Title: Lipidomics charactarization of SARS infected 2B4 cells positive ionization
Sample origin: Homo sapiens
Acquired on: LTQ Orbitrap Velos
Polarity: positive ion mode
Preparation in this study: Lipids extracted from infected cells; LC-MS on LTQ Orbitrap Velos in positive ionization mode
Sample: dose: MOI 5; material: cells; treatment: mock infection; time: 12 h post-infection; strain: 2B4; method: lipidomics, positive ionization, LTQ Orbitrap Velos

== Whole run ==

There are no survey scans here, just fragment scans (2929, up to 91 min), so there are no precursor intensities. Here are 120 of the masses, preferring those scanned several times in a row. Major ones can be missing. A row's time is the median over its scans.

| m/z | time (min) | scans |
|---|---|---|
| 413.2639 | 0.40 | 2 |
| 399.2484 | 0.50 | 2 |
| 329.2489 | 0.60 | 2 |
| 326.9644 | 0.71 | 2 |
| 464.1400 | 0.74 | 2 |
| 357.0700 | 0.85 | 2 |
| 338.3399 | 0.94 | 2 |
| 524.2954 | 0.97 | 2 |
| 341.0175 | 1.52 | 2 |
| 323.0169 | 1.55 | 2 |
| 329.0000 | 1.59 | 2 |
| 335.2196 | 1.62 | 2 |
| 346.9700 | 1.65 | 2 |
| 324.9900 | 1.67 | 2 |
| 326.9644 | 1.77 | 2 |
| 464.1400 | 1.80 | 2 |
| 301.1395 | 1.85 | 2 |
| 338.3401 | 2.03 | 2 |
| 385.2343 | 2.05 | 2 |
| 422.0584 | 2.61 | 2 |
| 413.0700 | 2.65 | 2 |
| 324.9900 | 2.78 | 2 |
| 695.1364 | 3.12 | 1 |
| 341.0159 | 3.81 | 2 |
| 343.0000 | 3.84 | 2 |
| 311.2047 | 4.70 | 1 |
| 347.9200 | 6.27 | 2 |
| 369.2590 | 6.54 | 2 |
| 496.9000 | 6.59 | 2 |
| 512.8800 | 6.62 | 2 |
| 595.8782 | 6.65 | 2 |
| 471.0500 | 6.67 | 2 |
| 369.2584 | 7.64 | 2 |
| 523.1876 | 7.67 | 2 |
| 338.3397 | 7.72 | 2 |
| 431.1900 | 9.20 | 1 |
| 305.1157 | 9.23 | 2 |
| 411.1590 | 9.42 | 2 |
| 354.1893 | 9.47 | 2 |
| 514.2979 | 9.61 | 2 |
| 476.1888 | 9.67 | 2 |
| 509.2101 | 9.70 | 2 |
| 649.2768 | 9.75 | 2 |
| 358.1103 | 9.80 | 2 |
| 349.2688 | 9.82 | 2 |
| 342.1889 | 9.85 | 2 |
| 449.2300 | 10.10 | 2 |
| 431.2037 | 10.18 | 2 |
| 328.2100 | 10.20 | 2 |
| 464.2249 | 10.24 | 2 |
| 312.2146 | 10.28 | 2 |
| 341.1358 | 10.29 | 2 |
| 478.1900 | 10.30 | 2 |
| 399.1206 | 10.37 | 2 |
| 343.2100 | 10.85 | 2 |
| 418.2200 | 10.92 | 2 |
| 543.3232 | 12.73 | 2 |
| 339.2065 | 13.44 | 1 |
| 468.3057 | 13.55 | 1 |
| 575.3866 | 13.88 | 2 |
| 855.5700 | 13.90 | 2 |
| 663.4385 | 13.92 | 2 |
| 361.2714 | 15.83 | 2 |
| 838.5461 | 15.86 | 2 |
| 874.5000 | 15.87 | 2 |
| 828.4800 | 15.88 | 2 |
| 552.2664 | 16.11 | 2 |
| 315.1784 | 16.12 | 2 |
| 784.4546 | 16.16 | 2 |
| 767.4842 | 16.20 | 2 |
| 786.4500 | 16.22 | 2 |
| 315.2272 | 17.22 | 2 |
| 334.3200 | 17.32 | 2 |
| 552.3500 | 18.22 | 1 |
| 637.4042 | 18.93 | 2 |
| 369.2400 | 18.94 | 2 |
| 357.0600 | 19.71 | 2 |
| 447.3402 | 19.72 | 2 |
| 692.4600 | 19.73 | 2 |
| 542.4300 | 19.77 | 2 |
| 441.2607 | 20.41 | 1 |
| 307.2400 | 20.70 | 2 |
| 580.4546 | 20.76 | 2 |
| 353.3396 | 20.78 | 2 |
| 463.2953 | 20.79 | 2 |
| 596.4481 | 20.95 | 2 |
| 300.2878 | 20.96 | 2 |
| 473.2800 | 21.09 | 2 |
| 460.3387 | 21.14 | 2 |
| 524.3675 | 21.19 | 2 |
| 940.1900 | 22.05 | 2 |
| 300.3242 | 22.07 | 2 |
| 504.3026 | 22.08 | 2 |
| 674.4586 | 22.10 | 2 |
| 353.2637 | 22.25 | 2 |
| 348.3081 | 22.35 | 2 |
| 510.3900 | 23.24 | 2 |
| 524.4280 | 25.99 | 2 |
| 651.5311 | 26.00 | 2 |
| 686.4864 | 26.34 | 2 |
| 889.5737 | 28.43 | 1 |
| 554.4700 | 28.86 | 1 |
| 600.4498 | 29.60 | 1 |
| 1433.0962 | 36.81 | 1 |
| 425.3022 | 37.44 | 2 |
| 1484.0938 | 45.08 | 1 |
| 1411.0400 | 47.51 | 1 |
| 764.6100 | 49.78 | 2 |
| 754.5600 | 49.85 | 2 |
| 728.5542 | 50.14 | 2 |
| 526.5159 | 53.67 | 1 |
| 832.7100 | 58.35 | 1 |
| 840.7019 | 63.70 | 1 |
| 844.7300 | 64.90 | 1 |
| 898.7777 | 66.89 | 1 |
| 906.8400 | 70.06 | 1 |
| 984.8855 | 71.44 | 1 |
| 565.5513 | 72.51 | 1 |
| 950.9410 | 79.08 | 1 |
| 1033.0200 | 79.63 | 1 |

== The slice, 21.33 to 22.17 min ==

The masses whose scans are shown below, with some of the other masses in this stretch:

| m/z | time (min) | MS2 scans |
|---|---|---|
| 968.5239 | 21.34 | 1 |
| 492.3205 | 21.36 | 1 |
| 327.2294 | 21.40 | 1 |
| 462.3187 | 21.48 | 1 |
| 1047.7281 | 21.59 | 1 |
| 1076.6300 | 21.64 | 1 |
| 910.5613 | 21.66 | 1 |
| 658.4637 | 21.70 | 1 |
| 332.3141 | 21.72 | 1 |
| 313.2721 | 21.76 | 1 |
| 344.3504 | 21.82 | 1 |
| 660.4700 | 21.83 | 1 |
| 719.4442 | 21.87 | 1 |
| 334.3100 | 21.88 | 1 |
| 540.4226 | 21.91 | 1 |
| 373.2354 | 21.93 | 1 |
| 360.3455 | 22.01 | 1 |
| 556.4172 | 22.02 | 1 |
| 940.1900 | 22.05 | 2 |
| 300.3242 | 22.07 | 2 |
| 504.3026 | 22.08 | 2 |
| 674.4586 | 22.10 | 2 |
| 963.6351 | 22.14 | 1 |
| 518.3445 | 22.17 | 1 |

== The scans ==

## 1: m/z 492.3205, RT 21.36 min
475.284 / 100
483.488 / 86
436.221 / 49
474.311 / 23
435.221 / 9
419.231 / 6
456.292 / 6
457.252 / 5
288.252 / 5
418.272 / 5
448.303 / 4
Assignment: Best ion formula, uncertain: C28H47NO4P+. Another ion of the same compound would help confirm this.

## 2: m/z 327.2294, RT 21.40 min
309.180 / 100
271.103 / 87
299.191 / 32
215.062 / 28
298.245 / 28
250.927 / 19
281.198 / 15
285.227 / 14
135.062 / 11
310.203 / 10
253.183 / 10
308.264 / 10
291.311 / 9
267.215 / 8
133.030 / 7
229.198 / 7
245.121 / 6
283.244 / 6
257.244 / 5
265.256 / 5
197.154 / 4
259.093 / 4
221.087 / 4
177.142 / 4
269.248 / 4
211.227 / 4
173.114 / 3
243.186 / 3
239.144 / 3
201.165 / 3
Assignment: Best ion formula, uncertain: C22H31O2+. This scan alone may not settle the call. Some main peaks are unassigned, so the spectrum may be mixed.

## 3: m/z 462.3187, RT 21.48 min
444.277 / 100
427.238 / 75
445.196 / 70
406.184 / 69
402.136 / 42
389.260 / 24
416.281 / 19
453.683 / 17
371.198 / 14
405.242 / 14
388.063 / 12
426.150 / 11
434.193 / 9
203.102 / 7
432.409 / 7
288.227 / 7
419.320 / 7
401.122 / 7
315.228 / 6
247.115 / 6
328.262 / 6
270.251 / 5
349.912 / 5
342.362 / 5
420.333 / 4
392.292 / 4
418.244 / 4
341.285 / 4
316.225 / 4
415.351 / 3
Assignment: Best ion formula, uncertain: C27H44NO5+. This scan alone may not settle the call. Some main peaks are unassigned, so the spectrum may be mixed.

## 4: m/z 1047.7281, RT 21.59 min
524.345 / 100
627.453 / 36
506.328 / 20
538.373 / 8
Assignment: The ion is C52H109N2O14P2+. This scan alone may not settle the call. Some main peaks are unassigned, so the spectrum may be mixed.

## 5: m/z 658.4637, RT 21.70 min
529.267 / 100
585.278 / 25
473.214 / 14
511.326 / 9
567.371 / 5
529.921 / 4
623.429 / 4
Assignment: Best ion formula, uncertain: C39H64NO7+. This scan alone may not settle the call. Some main peaks are unassigned, so the spectrum may be mixed.

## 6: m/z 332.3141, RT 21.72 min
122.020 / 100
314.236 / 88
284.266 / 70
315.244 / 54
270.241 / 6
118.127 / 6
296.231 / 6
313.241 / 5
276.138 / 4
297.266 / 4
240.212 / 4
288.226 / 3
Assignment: Best ion formula, uncertain: C19H42NO3+. This scan alone may not settle the call.

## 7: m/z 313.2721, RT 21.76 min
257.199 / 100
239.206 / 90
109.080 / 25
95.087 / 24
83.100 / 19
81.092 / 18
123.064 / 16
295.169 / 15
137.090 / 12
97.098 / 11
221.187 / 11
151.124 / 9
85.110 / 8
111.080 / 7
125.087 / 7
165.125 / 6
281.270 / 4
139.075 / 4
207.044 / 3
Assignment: The ion is C19H37O3+. This scan alone may not settle the call. Some main peaks are unassigned, so the spectrum may be mixed.

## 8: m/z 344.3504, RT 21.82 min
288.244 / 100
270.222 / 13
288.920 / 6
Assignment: Best ion formula, uncertain: C21H46NO2+. This scan alone may not settle the call. Some main peaks are unassigned, so the spectrum may be mixed.

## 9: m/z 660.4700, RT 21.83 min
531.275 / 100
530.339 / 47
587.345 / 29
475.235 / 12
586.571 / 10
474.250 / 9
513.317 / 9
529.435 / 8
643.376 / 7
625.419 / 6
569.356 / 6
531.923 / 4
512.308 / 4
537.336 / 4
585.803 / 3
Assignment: Best ion formula, uncertain: C39H64NO7+. What was isolated is the M+2 isotope of that ion.

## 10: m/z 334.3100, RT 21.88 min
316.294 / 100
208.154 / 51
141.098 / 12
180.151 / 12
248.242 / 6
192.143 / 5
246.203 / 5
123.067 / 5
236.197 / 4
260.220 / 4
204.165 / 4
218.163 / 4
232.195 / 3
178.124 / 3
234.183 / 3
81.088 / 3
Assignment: The ion is C22H40NO+. This scan alone may not settle the call. Some main peaks are unassigned, so the spectrum may be mixed.

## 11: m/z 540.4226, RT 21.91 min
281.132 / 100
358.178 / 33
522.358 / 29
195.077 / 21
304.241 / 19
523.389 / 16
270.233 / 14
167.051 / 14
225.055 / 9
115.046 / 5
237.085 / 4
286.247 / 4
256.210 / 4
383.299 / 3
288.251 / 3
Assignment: Best ion formula, uncertain: C31H58NO6+. This scan alone may not settle the call.

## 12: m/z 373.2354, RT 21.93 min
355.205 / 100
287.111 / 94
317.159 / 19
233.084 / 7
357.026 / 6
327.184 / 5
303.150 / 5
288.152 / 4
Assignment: The ion is C23H33O4+. This scan alone may not settle the call. Some main peaks are unassigned, so the spectrum may be mixed.

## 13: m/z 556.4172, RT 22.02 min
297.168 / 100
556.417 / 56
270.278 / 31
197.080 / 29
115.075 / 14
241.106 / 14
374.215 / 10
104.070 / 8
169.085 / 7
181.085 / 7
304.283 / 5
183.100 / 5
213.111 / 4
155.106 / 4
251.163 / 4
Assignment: Best ion formula, uncertain: C31H58NO7+.
Assigned peaks: 104.070: C4H10NO2+; 115.075: C6H11O2+; 155.106: C9H15O2+; 169.085: C9H13O3+; 181.085: C10H13O3+; 183.100: C10H15O3+; 197.080: C10H13O4+; 213.111: C11H17O4+; 241.106: C12H17O5+; 270.278: C17H36NO+; 297.168: C16H25O5+; 304.283: C17H38NO3+; 374.215: C18H32NO7+ loss of C13H26; 556.417: C31H58NO7+ (precursor)

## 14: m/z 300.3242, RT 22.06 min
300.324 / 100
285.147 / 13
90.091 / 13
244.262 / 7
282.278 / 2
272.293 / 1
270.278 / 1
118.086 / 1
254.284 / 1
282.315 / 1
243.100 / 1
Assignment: The ion is C19H42NO+.
Assigned peaks: 90.091: C4H12NO+; 244.262: C15H34NO+ loss of C4H8; 254.284: C17H36N+ loss of C2H6O; 270.278: C17H36NO+ loss of C2H6; 272.293: C17H38NO+ loss of C2H4; 282.315: C19H40N+ loss of H2O; 300.324: C19H42NO+ (precursor)

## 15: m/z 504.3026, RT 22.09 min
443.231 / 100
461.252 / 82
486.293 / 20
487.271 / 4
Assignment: The ion is C23H48NNaO7P+. Likely class: Glycerophospholipids. This scan alone may not settle the call.
Assigned peaks: 486.293: C23H46NNaO6P+ loss of H2O

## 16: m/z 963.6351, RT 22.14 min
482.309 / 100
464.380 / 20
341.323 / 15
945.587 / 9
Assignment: Best ion formula, uncertain: C46H97N2O14P2+. This scan alone may not settle the call.
Assigned peaks: 341.323: C25H41+

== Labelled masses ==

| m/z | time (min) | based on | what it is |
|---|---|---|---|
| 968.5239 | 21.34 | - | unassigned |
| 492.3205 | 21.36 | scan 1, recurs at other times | tentatively C28H47NO4P+ (perhaps background, or a peak's tail) |
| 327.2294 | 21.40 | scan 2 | tentatively C22H31O2+ (the spectrum may be mixed) |
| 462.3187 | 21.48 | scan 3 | tentatively C27H44NO5+ (the spectrum may be mixed) |
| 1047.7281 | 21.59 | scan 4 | probably C52H109N2O14P2+ (the spectrum may be mixed) |
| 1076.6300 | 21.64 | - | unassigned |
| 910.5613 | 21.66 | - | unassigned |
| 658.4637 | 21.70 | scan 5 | tentatively C39H64NO7+ (the spectrum may be mixed) |
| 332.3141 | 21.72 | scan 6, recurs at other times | tentatively C19H42NO3+ (perhaps background, or a peak's tail) |
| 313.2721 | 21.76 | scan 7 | probably C19H37O3+ (the spectrum may be mixed) |
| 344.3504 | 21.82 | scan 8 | tentatively C21H46NO2+ (the spectrum may be mixed) |
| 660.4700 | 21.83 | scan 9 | perhaps an isotope peak of C39H64NO7+ |
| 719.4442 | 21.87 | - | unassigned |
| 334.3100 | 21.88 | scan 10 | probably C22H40NO+ (the spectrum may be mixed) |
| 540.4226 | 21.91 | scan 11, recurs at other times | tentatively C31H58NO6+ (perhaps background, or a peak's tail) |
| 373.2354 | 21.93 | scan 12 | probably C23H33O4+ (the spectrum may be mixed) |
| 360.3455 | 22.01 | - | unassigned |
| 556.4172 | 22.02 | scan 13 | tentatively C31H58NO7+ |
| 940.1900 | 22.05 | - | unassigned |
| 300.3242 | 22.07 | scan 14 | C19H42NO+ |
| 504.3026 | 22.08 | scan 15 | probably C23H48NNaO7P+ |
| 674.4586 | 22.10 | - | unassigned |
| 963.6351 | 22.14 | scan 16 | tentatively C46H97N2O14P2+ |
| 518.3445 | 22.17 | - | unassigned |